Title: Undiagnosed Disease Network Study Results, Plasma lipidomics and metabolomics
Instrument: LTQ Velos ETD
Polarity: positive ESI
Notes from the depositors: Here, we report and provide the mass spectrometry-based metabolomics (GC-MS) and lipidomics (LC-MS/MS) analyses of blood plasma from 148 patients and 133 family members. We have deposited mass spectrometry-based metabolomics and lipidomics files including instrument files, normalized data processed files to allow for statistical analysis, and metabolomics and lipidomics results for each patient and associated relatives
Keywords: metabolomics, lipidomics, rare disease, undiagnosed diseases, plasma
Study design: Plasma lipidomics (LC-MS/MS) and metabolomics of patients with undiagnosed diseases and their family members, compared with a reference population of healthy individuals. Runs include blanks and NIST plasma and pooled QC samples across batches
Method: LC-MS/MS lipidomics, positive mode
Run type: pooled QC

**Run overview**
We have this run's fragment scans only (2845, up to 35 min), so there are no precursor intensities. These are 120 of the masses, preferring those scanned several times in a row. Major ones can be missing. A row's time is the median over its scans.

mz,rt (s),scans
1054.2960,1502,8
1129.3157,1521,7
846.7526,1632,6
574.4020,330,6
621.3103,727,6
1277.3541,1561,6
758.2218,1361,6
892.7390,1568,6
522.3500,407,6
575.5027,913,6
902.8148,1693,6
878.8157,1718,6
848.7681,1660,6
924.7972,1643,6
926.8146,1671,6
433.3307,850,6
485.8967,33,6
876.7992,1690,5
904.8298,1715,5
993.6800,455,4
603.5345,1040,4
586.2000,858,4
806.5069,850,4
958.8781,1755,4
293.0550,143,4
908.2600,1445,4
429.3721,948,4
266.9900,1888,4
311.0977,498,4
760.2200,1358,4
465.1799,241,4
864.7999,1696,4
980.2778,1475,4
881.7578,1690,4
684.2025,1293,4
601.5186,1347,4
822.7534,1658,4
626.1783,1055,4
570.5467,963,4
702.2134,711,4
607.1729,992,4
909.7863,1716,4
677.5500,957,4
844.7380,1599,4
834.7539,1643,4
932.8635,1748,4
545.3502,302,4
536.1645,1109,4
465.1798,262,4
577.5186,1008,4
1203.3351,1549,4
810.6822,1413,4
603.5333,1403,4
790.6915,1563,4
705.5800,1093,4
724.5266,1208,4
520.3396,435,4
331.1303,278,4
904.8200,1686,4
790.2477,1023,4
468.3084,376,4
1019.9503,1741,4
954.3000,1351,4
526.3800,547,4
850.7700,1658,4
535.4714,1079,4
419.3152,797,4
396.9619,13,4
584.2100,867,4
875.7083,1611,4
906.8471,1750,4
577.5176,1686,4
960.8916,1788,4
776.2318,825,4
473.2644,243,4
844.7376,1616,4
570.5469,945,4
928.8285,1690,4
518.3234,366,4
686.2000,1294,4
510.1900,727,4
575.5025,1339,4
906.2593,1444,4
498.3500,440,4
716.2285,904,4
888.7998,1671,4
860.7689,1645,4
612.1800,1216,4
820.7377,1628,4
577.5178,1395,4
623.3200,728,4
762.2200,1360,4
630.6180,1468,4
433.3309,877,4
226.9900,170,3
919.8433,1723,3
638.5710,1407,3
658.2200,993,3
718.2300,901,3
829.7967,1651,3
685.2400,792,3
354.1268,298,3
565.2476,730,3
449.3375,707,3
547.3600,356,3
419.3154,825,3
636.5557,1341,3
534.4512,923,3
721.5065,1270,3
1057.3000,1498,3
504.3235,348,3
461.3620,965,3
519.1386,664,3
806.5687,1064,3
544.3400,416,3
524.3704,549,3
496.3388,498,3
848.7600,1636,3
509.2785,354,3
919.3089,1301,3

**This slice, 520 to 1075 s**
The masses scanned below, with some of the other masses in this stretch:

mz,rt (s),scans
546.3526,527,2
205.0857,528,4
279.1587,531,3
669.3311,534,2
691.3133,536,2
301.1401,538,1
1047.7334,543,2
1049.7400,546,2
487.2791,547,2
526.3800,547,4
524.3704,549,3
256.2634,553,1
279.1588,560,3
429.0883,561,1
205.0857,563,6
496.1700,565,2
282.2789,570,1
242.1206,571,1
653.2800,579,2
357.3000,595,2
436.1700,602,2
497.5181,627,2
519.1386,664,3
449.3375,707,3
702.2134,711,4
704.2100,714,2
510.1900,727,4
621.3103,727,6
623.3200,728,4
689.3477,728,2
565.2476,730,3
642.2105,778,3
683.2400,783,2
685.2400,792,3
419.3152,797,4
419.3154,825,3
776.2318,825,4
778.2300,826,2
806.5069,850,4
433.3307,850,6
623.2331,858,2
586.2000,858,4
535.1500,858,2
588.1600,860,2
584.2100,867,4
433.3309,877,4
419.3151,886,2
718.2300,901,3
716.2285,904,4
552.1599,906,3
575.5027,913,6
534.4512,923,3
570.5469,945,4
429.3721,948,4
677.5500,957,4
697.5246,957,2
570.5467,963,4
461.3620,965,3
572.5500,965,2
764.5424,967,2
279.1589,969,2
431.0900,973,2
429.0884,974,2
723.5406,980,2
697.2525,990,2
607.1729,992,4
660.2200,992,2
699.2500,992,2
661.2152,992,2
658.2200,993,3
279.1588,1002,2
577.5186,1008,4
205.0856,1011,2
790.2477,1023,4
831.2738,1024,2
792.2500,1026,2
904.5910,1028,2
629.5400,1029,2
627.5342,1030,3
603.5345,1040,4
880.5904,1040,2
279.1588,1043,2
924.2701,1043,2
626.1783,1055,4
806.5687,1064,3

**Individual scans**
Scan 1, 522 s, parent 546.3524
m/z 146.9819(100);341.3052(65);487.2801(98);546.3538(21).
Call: Probably LPC 18:0, C26H54NO7P, as [M+Na]+. Estimated probability 0.74.
Fragment ions:
  m/z 546.3538 C26H54NNaO7P+ precursor
  m/z 487.2801 C23H45NaO7P+ (loss of C3H9N)
  m/z 341.3052 C21H41O3+
  m/z 146.9819 C2H5NaO4P+

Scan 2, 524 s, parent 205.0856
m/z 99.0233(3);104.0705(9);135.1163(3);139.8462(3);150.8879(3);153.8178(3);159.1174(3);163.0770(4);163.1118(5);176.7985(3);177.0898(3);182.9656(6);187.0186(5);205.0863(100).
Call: Tentative composition C12H13O3+. This scan alone may not settle the call.

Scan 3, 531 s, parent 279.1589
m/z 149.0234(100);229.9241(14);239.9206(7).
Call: C16H23O4+; most likely C16H22O4 as [M+H]+. No structure assigned. Estimated probability 0.91. Class: Benzene and substituted derivatives.
Fragment ions:
  m/z 149.0234 C8H5O3+ (loss of C8H18O)

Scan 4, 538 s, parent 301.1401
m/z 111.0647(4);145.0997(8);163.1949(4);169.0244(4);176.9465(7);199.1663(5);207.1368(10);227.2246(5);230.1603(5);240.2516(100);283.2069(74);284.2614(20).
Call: Tentative composition C16H22NaO4+. This scan alone may not settle the call. Much of the strong signal is not assigned to this ion.

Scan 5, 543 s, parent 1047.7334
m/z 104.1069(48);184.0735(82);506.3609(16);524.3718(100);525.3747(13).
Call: The ion is C52H109N2O14P2+. Estimated probability 0.99. Class: Glycerophospholipids.
Fragment ions:
  m/z 184.0735 C5H15NO4P+
  m/z 104.1069 C5H14NO+

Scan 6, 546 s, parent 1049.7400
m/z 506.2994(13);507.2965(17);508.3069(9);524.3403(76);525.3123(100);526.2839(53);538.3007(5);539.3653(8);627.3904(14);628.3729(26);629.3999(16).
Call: Tentative composition C52H109N2O14P2+. The selected precursor is its M+2 isotope peak.

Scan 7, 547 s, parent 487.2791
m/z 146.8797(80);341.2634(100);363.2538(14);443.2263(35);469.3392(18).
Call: Tentative composition C23H45NaO7P+. This scan alone may not settle the call.

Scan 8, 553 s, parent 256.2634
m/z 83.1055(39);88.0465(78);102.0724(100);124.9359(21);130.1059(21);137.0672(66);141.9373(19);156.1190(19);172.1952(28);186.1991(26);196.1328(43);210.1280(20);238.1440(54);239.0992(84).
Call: Tentative composition C16H34NO+. Much of the strong signal is not assigned to this ion.

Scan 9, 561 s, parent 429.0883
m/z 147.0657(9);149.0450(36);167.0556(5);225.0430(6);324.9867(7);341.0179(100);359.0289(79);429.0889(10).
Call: Reads as siloxane background ion. Estimated probability 0.95.

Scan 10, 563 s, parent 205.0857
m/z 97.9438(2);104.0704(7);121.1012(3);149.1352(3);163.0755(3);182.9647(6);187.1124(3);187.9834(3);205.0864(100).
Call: Tentative composition C12H13O3+. This scan alone may not settle the call.

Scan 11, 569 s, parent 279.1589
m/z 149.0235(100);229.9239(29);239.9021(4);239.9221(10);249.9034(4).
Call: Tentatively Dibutyl phthalate, CCCCOC(=O)c1ccccc1C(=O)OCCCC or a related isomer (C16H22O4, [M+H]+). Estimated probability 0.69.
Fragment ions:
  m/z 149.0235 C8H5O3+ (loss of C8H18O)

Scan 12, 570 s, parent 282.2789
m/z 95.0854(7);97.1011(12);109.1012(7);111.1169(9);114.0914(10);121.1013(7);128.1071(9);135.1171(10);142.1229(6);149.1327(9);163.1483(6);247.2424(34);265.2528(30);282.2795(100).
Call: A weak lead: FA 18:1 amide, C18H35NO, [M+H]+. Estimated probability 0.50.
Fragment ions:
  m/z 282.2795 C18H36NO+ precursor
  m/z 265.2528 C18H33O+ (loss of NH3)
  m/z 247.2424 C18H31+ (loss of H2O + NH3)
  m/z 149.1327 C11H17+
  m/z 142.1229 C8H16NO+ (loss of C10H20)
  m/z 135.1171 C10H15+
  m/z 128.1071 C7H14NO+ (loss of C11H22)
  m/z 121.1013 C9H13+
  m/z 114.0914 C6H12NO+ (loss of C12H24)
  m/z 111.1169 C8H15+ (loss of C10H21NO)
  m/z 109.1012 C8H13+ (loss of C10H23NO)
  m/z 97.1011 C7H13+ (loss of C11H23NO)
  m/z 95.0854 C7H11+ (loss of C11H25NO)

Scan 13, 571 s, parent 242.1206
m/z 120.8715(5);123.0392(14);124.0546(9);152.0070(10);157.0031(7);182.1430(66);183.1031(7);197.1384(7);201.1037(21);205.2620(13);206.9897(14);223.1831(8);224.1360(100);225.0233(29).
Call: Tentative composition C12H20NO2S+. This scan alone may not settle the call. Much of the strong signal is not assigned to this ion.

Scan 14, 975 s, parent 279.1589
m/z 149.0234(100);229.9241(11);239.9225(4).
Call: C16H23O4+; most likely C16H22O4 as [M+H]+. No structure assigned. Estimated probability 0.92. Class: Benzene and substituted derivatives.
Fragment ions:
  m/z 149.0234 C8H5O3+ (loss of C8H18O)

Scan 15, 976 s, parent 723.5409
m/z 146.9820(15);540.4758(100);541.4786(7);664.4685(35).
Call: A weak lead: SM 34:2;O2, C39H77N2O6P, [M+Na]+. Estimated probability 0.54.
Fragment ions:
  m/z 664.4685 C36H68NNaO6P+ (loss of C3H9N)
  m/z 146.9820 C2H5NaO4P+

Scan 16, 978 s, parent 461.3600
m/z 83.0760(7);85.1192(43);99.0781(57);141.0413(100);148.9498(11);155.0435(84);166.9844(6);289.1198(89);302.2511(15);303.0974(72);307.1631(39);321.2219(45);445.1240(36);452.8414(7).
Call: Tentative composition C29H49O4+. This scan alone may not settle the call. Much of the strong signal is not assigned to this ion.

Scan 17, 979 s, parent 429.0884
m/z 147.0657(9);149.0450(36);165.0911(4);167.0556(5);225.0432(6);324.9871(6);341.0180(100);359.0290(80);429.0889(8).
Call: Reads as siloxane background ion. Estimated probability 0.95.

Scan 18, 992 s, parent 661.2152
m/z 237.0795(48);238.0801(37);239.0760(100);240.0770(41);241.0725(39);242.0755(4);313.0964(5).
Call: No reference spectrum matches. Tentative formulas, best first: C36H34N2NaO9+, score 0.23.

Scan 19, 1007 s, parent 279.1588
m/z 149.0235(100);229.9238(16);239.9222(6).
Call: C16H23O4+; most likely C16H22O4 as [M+H]+. No structure assigned. Estimated probability 0.92. Class: Benzene and substituted derivatives.
Fragment ions:
  m/z 149.0235 C8H5O3+ (loss of C8H18O)

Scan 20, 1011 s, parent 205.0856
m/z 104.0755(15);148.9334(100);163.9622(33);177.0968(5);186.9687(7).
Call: Tentative composition C12H13O3+. This scan alone may not settle the call. Much of the strong signal is not assigned to this ion.

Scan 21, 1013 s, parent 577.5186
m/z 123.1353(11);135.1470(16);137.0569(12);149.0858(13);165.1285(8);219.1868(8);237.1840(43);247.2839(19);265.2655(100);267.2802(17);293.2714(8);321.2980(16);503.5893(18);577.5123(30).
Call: The ion is C37H69O4+. This scan alone may not settle the call. Much of the strong signal is not assigned to this ion.

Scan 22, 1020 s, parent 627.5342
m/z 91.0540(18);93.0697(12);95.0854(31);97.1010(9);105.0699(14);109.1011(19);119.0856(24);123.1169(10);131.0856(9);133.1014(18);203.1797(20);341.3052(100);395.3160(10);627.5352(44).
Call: Tentative composition C41H71O4+.
Fragment ions:
  m/z 627.5352 C41H71O4+ precursor
  m/z 395.3160 C24H43O4+
  m/z 341.3052 C21H41O3+
  m/z 203.1797 C15H23+
  m/z 133.1014 C10H13+
  m/z 131.0856 C10H11+
  m/z 123.1169 C9H15+
  m/z 119.0856 C9H11+
  m/z 109.1011 C8H13+
  m/z 105.0699 C8H9+
  m/z 97.1010 C7H13+
  m/z 95.0854 C7H11+
  m/z 93.0697 C7H9+
  m/z 91.0540 C7H7+

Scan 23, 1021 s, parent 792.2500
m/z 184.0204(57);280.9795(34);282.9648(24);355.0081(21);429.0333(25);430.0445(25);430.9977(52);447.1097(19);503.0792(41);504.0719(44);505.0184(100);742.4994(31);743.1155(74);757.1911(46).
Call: Reads as siloxane background ion. This scan alone may not settle the call. Estimated probability 0.93.

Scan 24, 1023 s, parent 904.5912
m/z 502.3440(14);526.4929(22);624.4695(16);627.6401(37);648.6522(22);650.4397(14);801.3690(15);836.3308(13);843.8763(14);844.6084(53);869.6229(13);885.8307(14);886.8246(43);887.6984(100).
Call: Tentative composition C47H87NO13P+.

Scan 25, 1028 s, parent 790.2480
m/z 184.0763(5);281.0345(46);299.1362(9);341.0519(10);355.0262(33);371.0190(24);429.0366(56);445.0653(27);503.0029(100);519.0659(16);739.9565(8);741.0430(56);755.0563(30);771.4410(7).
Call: Reads as siloxane background ion. This scan alone may not settle the call. Estimated probability 0.93.

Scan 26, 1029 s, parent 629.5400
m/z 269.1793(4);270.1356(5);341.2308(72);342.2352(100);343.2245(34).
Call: Tentative composition C41H71O4+. The selected precursor is its M+2 isotope peak.

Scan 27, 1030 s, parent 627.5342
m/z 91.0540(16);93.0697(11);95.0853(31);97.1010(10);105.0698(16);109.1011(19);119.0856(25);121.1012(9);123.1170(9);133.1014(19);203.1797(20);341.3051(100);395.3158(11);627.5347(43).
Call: Tentative composition C41H71O4+.
Fragment ions:
  m/z 627.5347 C41H71O4+ precursor
  m/z 395.3158 C24H43O4+
  m/z 341.3051 C21H41O3+
  m/z 203.1797 C15H23+
  m/z 133.1014 C10H13+
  m/z 123.1170 C9H15+
  m/z 121.1012 C9H13+
  m/z 119.0856 C9H11+
  m/z 109.1011 C8H13+
  m/z 105.0698 C8H9+
  m/z 97.1010 C7H13+
  m/z 95.0853 C7H11+
  m/z 93.0697 C7H9+
  m/z 91.0540 C7H7+

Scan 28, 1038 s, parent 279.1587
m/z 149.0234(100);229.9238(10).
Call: C16H23O4+; most likely C16H22O4 as [M+H]+. No structure assigned. Estimated probability 0.92.
Fragment ions:
  m/z 149.0234 C8H5O3+ (loss of C8H18O)

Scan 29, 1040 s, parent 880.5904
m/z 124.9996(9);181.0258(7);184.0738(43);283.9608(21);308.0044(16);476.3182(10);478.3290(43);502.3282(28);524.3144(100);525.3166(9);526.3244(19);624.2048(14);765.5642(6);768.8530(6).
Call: Tentative composition C45H87NO13P+. This scan alone may not settle the call.

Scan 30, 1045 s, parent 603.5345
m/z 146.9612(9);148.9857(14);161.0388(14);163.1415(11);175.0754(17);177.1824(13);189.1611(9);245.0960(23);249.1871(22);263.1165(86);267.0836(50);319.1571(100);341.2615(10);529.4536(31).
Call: The ion is C39H71O4+. This scan alone may not settle the call. Much of the strong signal is not assigned to this ion.

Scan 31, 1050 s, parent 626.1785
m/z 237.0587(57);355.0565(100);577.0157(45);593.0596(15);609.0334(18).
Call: Reads as siloxane background ion. This scan alone may not settle the call. Estimated probability 0.93.

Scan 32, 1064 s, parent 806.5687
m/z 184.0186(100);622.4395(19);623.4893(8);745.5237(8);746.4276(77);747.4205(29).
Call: Tentative composition C46H81NO8P+. This scan alone may not settle the call. Much of the strong signal is not assigned to this ion.

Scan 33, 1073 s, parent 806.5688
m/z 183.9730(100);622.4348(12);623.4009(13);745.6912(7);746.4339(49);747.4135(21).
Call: Tentative composition C46H81NO8P+. This scan alone may not settle the call. Much of the strong signal is not assigned to this ion.

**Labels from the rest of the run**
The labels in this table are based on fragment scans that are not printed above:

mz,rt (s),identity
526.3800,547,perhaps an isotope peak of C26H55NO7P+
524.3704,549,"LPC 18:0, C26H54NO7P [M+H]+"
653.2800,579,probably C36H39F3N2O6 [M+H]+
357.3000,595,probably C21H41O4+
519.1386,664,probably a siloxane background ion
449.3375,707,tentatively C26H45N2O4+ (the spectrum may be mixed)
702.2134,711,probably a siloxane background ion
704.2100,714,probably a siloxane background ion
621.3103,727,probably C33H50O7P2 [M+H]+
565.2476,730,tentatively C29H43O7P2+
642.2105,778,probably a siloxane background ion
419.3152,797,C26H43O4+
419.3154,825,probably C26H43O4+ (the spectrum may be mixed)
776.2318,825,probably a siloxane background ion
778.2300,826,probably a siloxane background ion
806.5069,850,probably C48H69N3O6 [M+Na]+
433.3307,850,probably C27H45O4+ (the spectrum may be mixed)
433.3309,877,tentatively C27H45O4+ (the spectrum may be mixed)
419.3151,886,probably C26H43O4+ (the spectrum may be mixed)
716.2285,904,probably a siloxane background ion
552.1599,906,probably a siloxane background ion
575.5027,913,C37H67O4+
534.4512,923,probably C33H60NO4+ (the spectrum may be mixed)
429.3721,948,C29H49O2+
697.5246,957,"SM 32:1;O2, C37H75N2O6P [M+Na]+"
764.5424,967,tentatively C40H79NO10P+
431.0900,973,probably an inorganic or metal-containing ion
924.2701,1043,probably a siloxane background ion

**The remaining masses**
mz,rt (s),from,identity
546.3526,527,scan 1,"likely LPC 18:0, C26H54NO7P [M+Na]+"
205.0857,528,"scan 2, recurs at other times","tentatively C12H13O3+ (perhaps background, or a peak's tail)"
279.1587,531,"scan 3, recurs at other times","probably C16H22O4 [M+H]+ (perhaps background, or a peak's tail)"
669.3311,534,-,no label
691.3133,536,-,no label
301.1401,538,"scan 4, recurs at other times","tentatively C16H22NaO4+ (the spectrum may be mixed) (perhaps background, or a peak's tail)"
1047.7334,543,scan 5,C52H109N2O14P2+
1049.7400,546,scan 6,perhaps an isotope peak of C52H109N2O14P2+
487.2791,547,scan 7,tentatively C23H45NaO7P+
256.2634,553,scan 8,tentatively C16H34NO+ (the spectrum may be mixed)
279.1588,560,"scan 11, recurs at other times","tentatively Dibutyl phthalate or an isomer, C16H22O4 [M+H]+, usually a lab contaminant (perhaps background, or a peak's tail)"
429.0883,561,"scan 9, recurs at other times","probably a siloxane background ion (perhaps background, or a peak's tail)"
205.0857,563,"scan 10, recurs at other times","tentatively C12H13O3+ (perhaps background, or a peak's tail)"
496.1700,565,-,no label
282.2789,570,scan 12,"tentatively FA 18:1 amide, C18H35NO [M+H]+, usually a lab contaminant"
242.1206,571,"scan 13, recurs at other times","tentatively C12H20NO2S+ (the spectrum may be mixed) (perhaps background, or a peak's tail)"
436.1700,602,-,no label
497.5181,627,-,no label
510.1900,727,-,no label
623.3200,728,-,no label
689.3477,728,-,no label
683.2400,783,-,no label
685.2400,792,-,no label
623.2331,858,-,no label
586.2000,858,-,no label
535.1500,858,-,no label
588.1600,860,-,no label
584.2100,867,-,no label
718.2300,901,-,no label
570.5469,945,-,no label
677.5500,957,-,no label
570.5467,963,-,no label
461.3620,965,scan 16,tentatively C29H49O4+ (the spectrum may be mixed)
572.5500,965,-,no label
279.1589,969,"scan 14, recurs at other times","probably C16H22O4 [M+H]+ (perhaps background, or a peak's tail)"
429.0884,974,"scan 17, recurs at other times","probably a siloxane background ion (perhaps background, or a peak's tail)"
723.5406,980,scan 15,"tentatively SM 34:2;O2, C39H77N2O6P [M+Na]+"
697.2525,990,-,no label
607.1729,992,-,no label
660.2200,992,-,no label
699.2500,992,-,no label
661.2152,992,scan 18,no label
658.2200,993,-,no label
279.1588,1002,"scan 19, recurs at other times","probably C16H22O4 [M+H]+ (perhaps background, or a peak's tail)"
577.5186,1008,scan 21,probably C37H69O4+ (the spectrum may be mixed)
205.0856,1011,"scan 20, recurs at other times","tentatively C12H13O3+ (the spectrum may be mixed) (perhaps background, or a peak's tail)"
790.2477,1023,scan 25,probably a siloxane background ion
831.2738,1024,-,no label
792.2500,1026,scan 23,probably a siloxane background ion
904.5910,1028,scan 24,tentatively C47H87NO13P+
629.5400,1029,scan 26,perhaps an isotope peak of C41H71O4+
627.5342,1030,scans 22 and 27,tentatively C41H71O4+
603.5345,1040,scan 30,probably C39H71O4+ (the spectrum may be mixed)
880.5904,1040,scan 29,tentatively C45H87NO13P+
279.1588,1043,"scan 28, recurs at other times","probably C16H22O4 [M+H]+ (perhaps background, or a peak's tail)"
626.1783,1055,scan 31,probably a siloxane background ion
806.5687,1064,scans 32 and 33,tentatively C46H81NO8P+ (the spectrum may be mixed)